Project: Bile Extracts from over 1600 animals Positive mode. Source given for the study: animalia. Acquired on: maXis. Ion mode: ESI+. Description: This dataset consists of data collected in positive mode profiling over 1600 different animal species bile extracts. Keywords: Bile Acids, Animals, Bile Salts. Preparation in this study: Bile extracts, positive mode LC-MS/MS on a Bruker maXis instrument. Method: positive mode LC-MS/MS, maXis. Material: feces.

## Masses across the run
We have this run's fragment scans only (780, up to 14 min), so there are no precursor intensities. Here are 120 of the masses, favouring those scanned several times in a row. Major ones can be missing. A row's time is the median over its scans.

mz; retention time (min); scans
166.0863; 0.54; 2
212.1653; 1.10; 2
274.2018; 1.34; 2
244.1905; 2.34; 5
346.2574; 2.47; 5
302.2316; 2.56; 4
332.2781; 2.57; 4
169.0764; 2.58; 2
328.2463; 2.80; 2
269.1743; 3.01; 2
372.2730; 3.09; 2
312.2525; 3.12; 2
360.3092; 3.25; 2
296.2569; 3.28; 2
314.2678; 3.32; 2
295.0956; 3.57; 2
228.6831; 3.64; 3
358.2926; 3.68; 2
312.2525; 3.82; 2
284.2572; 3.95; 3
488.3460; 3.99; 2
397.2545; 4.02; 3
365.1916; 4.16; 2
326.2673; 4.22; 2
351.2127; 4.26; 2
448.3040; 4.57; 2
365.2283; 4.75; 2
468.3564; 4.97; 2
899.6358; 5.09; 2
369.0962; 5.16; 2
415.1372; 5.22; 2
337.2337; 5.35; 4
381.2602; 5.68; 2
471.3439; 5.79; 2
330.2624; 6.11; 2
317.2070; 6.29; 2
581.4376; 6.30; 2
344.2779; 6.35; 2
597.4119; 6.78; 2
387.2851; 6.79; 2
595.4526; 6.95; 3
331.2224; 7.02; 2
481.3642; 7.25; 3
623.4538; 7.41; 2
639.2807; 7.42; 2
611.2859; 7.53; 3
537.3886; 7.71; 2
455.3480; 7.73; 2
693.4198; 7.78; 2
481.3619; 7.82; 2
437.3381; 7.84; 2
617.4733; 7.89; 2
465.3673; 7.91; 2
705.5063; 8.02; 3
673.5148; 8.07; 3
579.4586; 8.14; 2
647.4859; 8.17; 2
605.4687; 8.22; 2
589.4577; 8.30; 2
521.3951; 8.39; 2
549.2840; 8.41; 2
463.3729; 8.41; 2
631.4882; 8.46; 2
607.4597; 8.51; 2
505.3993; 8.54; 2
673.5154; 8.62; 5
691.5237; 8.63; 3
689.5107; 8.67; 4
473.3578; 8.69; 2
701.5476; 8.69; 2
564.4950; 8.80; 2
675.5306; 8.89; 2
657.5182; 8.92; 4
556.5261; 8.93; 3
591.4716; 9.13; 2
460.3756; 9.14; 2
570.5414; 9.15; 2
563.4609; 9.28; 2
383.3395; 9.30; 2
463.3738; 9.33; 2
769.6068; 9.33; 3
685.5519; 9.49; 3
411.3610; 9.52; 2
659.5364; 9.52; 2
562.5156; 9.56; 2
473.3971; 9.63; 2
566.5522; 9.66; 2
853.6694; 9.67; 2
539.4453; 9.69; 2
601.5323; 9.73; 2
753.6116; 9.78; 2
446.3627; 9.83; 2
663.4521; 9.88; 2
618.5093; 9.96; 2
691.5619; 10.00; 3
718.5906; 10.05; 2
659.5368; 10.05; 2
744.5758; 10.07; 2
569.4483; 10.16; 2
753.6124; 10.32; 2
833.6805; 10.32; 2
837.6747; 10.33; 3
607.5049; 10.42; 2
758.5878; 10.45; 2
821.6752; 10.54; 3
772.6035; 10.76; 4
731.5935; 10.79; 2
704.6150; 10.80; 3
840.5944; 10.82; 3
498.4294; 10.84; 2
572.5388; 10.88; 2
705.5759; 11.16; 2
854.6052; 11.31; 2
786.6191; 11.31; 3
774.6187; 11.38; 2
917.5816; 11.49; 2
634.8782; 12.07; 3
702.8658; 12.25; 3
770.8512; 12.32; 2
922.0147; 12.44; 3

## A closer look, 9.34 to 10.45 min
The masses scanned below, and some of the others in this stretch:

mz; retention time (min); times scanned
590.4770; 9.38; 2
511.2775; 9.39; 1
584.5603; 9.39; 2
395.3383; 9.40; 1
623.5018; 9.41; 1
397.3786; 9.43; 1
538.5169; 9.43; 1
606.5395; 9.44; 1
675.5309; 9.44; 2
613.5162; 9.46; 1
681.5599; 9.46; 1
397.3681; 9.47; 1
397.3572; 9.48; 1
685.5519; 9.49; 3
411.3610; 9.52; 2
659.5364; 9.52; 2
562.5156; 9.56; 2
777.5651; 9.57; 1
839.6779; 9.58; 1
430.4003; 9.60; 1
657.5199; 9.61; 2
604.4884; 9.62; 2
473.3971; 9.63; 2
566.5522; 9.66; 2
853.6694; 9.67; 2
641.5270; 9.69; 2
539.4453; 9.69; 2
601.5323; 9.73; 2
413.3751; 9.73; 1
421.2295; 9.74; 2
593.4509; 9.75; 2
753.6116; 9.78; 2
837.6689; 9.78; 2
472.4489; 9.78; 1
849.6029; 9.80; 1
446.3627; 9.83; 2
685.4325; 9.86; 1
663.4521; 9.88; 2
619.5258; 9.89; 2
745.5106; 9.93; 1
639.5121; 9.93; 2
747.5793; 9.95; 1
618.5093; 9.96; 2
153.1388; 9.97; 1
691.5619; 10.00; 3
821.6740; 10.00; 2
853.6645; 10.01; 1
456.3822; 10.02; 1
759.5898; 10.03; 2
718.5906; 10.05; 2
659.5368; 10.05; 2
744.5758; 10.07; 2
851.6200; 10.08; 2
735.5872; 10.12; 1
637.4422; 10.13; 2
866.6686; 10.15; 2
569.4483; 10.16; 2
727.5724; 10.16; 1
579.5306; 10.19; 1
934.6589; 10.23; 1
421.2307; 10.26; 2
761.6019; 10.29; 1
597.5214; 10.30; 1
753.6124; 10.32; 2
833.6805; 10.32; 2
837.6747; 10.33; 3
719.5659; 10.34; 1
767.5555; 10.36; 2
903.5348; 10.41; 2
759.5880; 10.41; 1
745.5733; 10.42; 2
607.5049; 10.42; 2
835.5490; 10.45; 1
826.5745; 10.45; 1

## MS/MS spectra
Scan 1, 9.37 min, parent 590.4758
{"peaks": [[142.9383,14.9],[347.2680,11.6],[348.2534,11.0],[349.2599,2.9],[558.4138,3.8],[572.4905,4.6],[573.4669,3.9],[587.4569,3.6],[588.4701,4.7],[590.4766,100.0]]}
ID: Tentative composition C34H65NNaO5+. This scan alone may not settle the call.

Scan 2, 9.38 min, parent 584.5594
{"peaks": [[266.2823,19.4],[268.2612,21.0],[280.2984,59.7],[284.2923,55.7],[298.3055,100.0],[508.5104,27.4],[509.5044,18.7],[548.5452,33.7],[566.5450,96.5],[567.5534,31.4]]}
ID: The ion is C36H74NO4+. Likely class: Sphingolipids.
Annotated peaks: 266.2823: C18H36N+; 268.2612: C17H34NO+; 280.2984: C19H38N+; 284.2923: C18H38NO+; 508.5104: C33H66NO2+ (C3H8O2 lost); 548.5452: C36H70NO2+ (2 H2O lost); 566.5450: C36H72NO3+ (H2O lost)

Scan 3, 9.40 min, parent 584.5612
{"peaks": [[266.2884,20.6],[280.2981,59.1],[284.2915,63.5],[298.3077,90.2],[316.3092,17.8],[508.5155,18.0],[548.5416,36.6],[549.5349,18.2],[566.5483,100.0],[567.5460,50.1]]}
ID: Tentatively the lipid Cer 36:0;O3 (C36H73NO4, [M+H]+).
Annotated peaks: 280.2981: C19H38N+; 284.2915: C18H38NO+; 298.3077: C19H40NO+; 548.5416: C36H70NO2+ (2 H2O lost); 566.5483: C36H72NO3+ (H2O lost)

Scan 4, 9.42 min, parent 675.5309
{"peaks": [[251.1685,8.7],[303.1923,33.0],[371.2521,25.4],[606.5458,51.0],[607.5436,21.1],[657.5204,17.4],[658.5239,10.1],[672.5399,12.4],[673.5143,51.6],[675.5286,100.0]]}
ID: Losses from the precursor: H2O to 657.5204.

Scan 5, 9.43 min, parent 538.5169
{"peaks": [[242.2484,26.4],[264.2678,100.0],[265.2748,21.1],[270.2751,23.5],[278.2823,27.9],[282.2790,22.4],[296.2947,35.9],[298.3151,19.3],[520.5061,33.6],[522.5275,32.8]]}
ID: Level 3: Cer 18:1;O2/16:0 | C34H67NO3 | [M+H]+.
Annotated peaks: 242.2484: C15H32NO+; 264.2678: C18H34N+; 278.2823: C19H36N+; 282.2790: C18H36NO+; 296.2947: C19H38NO+; 520.5061: C34H66NO2+ (H2O lost)

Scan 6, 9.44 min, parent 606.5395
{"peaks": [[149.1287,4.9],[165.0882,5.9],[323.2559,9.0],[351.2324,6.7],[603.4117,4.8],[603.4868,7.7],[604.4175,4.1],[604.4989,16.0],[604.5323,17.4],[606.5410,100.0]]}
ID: Appears at about the same time as scan 3, and together they fit one molecule, C36H73NO4, as [M+H]+ there and [M+Na]+ here. That would make the ion C36H73NNaO4+.

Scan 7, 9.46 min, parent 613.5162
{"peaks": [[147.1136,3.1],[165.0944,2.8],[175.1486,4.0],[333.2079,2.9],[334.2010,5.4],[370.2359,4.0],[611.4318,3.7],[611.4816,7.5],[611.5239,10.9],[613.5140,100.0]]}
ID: Not annotated.

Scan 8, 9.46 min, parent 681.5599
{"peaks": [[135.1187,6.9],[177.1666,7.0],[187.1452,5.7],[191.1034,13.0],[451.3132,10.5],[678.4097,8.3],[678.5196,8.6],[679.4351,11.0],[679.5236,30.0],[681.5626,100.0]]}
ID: Unassigned.

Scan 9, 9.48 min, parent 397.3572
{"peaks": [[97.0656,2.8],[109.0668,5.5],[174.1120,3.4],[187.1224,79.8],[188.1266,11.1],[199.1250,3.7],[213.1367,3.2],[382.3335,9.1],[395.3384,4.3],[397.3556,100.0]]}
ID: Ranked ion formulas (unconfirmed): C27H45N2+ 0.35.

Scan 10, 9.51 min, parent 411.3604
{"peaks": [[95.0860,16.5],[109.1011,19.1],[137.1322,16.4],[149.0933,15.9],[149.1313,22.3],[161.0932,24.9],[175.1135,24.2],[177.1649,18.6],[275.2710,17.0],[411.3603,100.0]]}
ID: Tentative composition C29H47O+. Likely class: Steroids and steroid derivatives.
Annotated peaks: 95.0860: C7H11+; 109.1011: C8H13+; 137.1322: C10H17+; 149.1313: C11H17+; 177.1649: C13H21+; 275.2710: C20H35+; 411.3603: C29H47O+ (precursor)

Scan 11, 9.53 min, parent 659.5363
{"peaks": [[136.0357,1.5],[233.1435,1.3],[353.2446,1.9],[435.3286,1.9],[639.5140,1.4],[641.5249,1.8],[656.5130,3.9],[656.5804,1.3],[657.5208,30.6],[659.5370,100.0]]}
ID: Ranked ion formulas (unconfirmed): C37H75N2O5S+ 0.43.

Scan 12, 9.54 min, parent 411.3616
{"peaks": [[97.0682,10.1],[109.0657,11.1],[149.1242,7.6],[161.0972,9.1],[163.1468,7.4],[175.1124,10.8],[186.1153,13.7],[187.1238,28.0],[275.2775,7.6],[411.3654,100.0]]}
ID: Tentative composition C29H47O+. This scan alone may not settle the call.

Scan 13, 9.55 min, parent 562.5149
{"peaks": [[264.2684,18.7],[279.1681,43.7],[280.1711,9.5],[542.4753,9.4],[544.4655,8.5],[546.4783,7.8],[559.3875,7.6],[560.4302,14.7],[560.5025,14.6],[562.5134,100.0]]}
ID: The ion is C36H68NO3+. This scan alone may not settle the call.

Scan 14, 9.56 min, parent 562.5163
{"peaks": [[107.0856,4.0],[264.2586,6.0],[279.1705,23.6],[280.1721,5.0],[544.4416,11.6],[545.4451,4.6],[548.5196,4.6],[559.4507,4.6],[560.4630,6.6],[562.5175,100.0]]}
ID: The ion is C36H68NO3+. This scan alone may not settle the call.

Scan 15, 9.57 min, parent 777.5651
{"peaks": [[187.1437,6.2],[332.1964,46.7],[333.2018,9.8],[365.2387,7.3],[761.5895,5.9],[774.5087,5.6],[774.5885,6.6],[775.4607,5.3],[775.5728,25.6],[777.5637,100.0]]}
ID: Tentative composition C44H82KO8+. This ion alone may not settle the call.

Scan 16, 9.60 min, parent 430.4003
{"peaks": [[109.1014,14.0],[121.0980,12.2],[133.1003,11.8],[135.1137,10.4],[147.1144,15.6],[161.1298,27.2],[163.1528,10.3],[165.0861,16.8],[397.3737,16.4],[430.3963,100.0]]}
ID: Fragments with one fitting formula: 109.1014 C8H13+.

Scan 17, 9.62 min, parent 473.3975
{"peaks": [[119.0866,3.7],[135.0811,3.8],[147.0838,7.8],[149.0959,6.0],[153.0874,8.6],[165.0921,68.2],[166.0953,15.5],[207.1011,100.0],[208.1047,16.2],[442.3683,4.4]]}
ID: Tentatively alpha-TOCHOPHERYL ACETATE, CC(=O)Oc1c(C)c(C)c2c(c1C)CCC(C)(CCCC(C)CCCC(C)CCCC(C)C)O2 or a related isomer (C31H52O3, [M+H]+). This scan alone may not settle the call.
Annotated peaks: 149.0959: C10H13O+; 165.0921: C10H13O2+; 207.1011: C12H15O3+

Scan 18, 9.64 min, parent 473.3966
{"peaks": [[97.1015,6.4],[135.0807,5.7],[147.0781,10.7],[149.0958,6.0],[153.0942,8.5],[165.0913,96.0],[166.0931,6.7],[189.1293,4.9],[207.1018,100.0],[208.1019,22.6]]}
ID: Tentatively alpha-TOCHOPHERYL ACETATE, CC(=O)Oc1c(C)c(C)c2c(c1C)CCC(C)(CCCC(C)CCCC(C)CCCC(C)C)O2 or a related isomer (C31H52O3, [M+H]+). Likely class: Prenol lipids.
Annotated peaks: 97.1015: C7H13+; 135.0807: C9H11O+; 149.0958: C10H13O+; 165.0913: C10H13O2+; 207.1018: C12H15O3+

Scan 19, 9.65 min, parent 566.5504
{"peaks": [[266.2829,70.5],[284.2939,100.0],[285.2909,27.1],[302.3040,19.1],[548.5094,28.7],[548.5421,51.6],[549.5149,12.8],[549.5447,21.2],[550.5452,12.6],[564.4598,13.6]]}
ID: Probably Cer 36:1;O2, C36H71NO3, as [M+H]+.
Annotated peaks: 266.2829: C18H36N+; 284.2939: C18H38NO+; 302.3040: C18H40NO2+; 548.5421: C36H70NO2+ (H2O lost)

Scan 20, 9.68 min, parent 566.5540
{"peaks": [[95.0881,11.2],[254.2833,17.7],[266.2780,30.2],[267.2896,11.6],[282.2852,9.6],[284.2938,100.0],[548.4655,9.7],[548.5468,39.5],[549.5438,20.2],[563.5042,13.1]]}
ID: Tentative composition C36H72NO3+.
Annotated peaks: 254.2833: C17H36N+; 284.2938: C18H38NO+

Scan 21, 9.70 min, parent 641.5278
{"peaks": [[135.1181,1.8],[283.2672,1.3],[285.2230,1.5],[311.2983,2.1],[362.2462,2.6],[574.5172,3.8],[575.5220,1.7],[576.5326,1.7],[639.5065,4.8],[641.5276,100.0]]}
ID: Fragments with one fitting formula: 135.1181 C10H15+.

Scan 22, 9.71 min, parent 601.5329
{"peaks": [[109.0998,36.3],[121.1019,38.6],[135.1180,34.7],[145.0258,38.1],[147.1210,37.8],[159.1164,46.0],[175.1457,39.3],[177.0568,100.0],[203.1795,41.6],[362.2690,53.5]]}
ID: Fragments with one fitting formula: 135.1180 C10H15+, 121.1019 C9H13+.

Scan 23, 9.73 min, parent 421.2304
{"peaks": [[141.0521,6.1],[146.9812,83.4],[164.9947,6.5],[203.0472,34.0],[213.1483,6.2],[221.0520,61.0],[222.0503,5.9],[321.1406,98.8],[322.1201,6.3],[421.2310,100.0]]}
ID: C18H39NaO7P+; most likely C18H39O7P as [M+Na]+. No structure assigned. Likely class: Organic phosphoric acids and derivatives.
Annotated peaks: 141.0521: C5H10NaO3+; 146.9812: C2H5NaO4P+; 213.1483: C12H21O3+; 321.1406: C12H27NaO6P+; 421.2310: C18H39NaO7P+ (precursor)
Structure candidates for C18H39O7P [M+Na]+, most likely first: Tri(butoxyethyl)phosphate, CCCCOCCOP(=O)(OCCOCCCC)OCCOCCCC: 17%; none of these: 83%

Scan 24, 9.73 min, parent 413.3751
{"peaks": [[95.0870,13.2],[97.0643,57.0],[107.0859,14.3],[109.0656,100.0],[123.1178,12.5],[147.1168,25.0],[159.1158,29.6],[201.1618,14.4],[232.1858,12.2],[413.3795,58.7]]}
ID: Tentative composition C29H49O+. Likely class: Steroids and steroid derivatives.
Annotated peaks: 95.0870: C7H11+; 97.0643: C6H9O+; 107.0859: C8H11+; 109.0656: C7H9O+; 123.1178: C9H15+; 147.1168: C11H15+; 159.1158: C12H15+; 201.1618: C15H21+; 413.3795: C29H49O+ (precursor)

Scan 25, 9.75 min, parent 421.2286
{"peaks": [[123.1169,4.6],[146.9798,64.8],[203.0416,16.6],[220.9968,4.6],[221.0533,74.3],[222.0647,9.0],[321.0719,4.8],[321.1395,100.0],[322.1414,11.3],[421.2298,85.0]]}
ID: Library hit: Tri(butoxyethyl)phosphate; C18H39O7P; [M+Na]+; CCCCOCCOP(=O)(OCCOCCCC)OCCOCCCC. Class: Organic acids and derivatives / Organic phosphoric acids and derivatives.

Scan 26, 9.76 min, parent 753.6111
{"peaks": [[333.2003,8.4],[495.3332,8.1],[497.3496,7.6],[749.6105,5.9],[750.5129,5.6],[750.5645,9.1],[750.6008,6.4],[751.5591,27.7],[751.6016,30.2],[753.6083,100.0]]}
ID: Not annotated.

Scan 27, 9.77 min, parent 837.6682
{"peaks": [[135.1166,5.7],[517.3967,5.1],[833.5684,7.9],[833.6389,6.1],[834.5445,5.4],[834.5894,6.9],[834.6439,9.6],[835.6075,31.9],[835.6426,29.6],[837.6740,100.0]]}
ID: Tentative composition C47H93N2NaO6P+. The selected precursor is its M+2 isotope peak.

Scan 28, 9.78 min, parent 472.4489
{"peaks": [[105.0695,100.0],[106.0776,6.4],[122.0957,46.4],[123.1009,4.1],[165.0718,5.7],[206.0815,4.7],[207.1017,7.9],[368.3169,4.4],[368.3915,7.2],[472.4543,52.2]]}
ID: C32H58NO+; most likely C32H57NO as [M+H]+. No structure assigned. Likely class: Fatty Acyls.
Annotated peaks: 105.0695: C8H9+; 122.0957: C8H12N+; 368.3915: C24H50NO+; 472.4543: C32H58NO+ (precursor)
Structure candidates for C32H57NO [M+H]+, most likely first: N-(2-phenylethyl) tetracosanamide, CCCCCCCCCCCCCCCCCCCCCCCC(=O)NCCc1ccccc1: 50%; none of these: 50%

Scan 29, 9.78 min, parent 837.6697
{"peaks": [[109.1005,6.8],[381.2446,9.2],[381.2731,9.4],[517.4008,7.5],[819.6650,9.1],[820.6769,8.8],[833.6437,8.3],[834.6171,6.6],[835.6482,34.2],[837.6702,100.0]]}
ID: Tentative composition C47H93N2NaO6P+. The selected precursor is its M+2 isotope peak.

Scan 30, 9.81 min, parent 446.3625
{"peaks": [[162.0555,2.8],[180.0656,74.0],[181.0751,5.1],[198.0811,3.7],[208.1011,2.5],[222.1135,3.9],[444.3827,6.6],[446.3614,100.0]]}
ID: Tentative composition C28H48NO3+. This scan alone may not settle the call.
Annotated peaks: 180.0656: C9H10NO3+; 222.1135: C12H16NO3+; 446.3614: C28H48NO3+ (precursor)

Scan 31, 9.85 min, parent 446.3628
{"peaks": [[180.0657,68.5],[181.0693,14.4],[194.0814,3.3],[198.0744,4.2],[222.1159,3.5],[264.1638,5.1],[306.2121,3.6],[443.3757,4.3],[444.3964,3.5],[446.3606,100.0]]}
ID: Tentative composition C28H48NO3+. This scan alone may not settle the call.
Annotated peaks: 180.0657: C9H10NO3+; 194.0814: C10H12NO3+; 446.3606: C28H48NO3+ (precursor)

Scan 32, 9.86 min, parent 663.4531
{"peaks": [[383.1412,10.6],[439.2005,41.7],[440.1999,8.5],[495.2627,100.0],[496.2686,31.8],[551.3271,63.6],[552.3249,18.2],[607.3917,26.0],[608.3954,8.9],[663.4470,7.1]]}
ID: Putatively Tris(2,4-di-tert-butylphenyl)phosphate (C42H63O4P, [M+H]+): CC(C)(C)c1ccc(OP(=O)(Oc2ccc(C(C)(C)C)cc2C(C)(C)C)Oc2ccc(C(C)(C)C)cc2C(C)(C)C)c(C(C)(C)C)c1. Class: Organic acids and derivatives > Organic phosphoric acids and derivatives.
Annotated peaks: 383.1412: C22H24O4P+; 439.2005: C26H32O4P+; 495.2627: C30H40O4P+; 551.3271: C34H48O4P+; 607.3917: C38H56O4P+ (C4H8 lost); 663.4470: C42H64O4P+ (precursor)

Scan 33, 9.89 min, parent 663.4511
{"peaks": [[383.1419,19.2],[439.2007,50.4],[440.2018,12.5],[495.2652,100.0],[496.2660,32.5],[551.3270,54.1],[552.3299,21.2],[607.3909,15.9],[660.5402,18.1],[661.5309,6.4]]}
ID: Level 2: Tris(2,4-di-tert-butylphenyl)phosphate | C42H63O4P | [M+H]+ | CC(C)(C)c1ccc(OP(=O)(Oc2ccc(C(C)(C)C)cc2C(C)(C)C)Oc2ccc(C(C)(C)C)cc2C(C)(C)C)c(C(C)(C)C)c1. Belongs to Organic phosphoric acids and derivatives.
Annotated peaks: 383.1419: C22H24O4P+; 439.2007: C26H32O4P+; 495.2652: C30H40O4P+; 551.3270: C34H48O4P+; 607.3909: C38H56O4P+ (C4H8 lost)

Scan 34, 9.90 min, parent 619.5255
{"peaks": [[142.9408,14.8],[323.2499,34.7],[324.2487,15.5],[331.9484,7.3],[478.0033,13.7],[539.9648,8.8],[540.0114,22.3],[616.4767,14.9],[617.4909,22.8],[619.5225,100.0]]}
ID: Unknown.

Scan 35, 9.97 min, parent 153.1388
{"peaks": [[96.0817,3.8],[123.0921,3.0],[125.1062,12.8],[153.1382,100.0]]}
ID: The ion is C9H17N2+. Likely class: Azepanes.
Annotated peaks: 96.0817: C6H10N+ (C3H7N lost); 123.0921: C7H11N2+ (C2H6 lost); 125.1062: C7H13N2+ (C2H4 lost); 153.1382: C9H17N2+ (precursor)

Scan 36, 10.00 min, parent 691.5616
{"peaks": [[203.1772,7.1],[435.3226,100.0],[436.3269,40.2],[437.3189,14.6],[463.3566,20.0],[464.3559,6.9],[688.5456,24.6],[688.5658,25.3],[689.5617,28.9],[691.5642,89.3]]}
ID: Tentative composition C46H75O4+.

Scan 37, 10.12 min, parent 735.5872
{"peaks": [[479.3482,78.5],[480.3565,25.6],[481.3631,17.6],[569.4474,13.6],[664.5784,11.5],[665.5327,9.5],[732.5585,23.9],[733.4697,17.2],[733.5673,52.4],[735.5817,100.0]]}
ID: Ranked ion formulas (unconfirmed): C43H79N2O7+ 0.26.

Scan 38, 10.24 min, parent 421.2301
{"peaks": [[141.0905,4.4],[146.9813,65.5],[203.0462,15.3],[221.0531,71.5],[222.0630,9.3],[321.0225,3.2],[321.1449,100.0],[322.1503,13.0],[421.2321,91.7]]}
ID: C18H39NaO7P+; most likely C18H39O7P as [M+Na]+. No structure assigned. Likely class: Organic phosphoric acids and derivatives.
Annotated peaks: 141.0905: C8H13O2+; 146.9813: C2H5NaO4P+; 321.1449: C12H27NaO6P+
Structure candidates for C18H39O7P [M+Na]+, most likely first: Tri(butoxyethyl)phosphate, CCCCOCCOP(=O)(OCCOCCCC)OCCOCCCC: 17%; none of these: 83%

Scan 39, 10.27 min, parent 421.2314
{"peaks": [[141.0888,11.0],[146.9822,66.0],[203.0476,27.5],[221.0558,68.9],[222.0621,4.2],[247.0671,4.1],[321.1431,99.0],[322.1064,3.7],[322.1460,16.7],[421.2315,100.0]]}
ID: C18H39NaO7P+; most likely C18H39O7P as [M+Na]+. No structure assigned. Likely class: Organic phosphoric acids and derivatives.
Annotated peaks: 141.0888: C6H14NaO2+; 146.9822: C2H5NaO4P+; 321.1431: C12H27NaO6P+; 421.2315: C18H39NaO7P+ (precursor)
Structure candidates for C18H39O7P [M+Na]+, most likely first: Tri(butoxyethyl)phosphate, CCCCOCCOP(=O)(OCCOCCCC)OCCOCCCC: 17%; none of these: 83%

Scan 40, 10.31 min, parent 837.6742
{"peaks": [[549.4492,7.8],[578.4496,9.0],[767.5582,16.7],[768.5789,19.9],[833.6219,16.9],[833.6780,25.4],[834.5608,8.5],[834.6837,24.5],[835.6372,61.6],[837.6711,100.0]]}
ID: Tentative composition C47H93N2NaO6P+. The selected precursor is its M+2 isotope peak.

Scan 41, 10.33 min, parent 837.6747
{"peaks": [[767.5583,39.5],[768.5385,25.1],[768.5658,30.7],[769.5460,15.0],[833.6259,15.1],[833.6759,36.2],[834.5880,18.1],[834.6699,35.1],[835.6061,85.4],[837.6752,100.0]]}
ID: Tentative composition C47H93N2NaO6P+. The selected precursor is its M+2 isotope peak.

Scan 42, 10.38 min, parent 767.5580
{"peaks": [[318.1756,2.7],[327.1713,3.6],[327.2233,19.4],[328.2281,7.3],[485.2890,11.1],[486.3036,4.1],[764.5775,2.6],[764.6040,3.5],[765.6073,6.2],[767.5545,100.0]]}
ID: Unassigned.

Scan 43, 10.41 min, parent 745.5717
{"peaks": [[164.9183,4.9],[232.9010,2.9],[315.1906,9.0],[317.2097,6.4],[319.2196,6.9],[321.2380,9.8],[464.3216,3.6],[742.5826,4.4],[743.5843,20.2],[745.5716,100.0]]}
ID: Unknown.

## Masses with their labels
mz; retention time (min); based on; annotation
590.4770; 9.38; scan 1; tentatively C34H65NNaO5+
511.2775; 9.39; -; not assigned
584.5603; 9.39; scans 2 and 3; tentatively Cer 36:0;O3, C36H73NO4 [M+H]+
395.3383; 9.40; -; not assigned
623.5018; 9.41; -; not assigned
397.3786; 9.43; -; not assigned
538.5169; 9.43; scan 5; Cer 18:1;O2/16:0, C34H67NO3 [M+H]+
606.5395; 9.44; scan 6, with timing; probably [M+Na]+ of the molecule that gives 584.5603 (tentatively Cer 36:0;O3)
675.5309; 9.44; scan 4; not assigned
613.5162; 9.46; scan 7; not assigned
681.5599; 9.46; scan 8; not assigned
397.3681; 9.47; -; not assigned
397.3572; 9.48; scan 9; not assigned
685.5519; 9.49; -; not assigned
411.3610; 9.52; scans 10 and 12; tentatively C29H47O+
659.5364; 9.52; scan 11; not assigned
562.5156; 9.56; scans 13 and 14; probably C36H68NO3+
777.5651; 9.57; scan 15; tentatively C44H82KO8+
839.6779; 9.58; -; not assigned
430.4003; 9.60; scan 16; not assigned
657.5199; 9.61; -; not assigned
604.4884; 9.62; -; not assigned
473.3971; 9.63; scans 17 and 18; tentatively alpha-TOCHOPHERYL ACETATE or an isomer, C31H52O3 [M+H]+
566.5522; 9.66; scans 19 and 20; likely Cer 36:1;O2, C36H71NO3 [M+H]+
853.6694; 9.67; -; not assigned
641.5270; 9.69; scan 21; not assigned
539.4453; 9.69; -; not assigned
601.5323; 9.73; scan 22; not assigned
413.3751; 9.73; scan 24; tentatively C29H49O+
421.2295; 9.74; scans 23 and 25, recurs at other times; putatively Tri(butoxyethyl)phosphate, C18H39O7P [M+Na]+, usually a lab contaminant (perhaps background, or a peak's tail)
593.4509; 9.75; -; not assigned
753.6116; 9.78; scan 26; not assigned
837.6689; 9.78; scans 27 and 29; perhaps an isotope peak of C47H93N2NaO6P+
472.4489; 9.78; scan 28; probably C32H57NO [M+H]+
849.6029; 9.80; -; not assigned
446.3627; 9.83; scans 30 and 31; tentatively C28H48NO3+
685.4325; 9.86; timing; probably [M+Na]+ of the molecule that gives 663.4521 (putatively Tris(2,4-di-tert-butylphenyl)phosphate), usually a lab contaminant
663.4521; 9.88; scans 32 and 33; putatively Tris(2,4-di-tert-butylphenyl)phosphate, C42H63O4P [M+H]+, usually a lab contaminant
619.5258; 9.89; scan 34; not assigned
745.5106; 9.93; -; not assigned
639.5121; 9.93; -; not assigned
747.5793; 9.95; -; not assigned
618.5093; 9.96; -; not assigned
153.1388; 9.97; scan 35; C9H17N2+
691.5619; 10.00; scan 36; tentatively C46H75O4+
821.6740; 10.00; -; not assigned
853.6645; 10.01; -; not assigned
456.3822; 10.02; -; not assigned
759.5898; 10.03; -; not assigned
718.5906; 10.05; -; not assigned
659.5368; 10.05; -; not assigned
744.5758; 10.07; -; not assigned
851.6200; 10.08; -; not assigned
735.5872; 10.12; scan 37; not assigned
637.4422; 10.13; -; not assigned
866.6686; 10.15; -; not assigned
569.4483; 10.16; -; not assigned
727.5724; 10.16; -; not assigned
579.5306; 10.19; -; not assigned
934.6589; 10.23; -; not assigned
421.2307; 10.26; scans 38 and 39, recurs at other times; probably C18H39O7P [M+Na]+ (perhaps background, or a peak's tail)
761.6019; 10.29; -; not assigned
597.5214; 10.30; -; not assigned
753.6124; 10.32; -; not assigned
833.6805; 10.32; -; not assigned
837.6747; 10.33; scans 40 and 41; perhaps an isotope peak of C47H93N2NaO6P+
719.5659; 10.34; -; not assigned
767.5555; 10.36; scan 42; not assigned
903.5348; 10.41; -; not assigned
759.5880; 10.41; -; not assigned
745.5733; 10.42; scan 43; not assigned
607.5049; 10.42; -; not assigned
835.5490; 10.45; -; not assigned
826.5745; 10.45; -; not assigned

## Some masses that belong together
- At 9.39 min, 2 masses probably come from one molecule, tentatively Cer 36:0;O3 (C36H73NO4): 584.5603 [M+H]+ and 606.5395 [M+Na]+.
- At 9.88 min, 2 masses probably come from one molecule, putatively Tris(2,4-di-tert-butylphenyl)phosphate (C42H63O4P), usually a lab contaminant: 663.4521 [M+H]+ and 685.4325 [M+Na]+.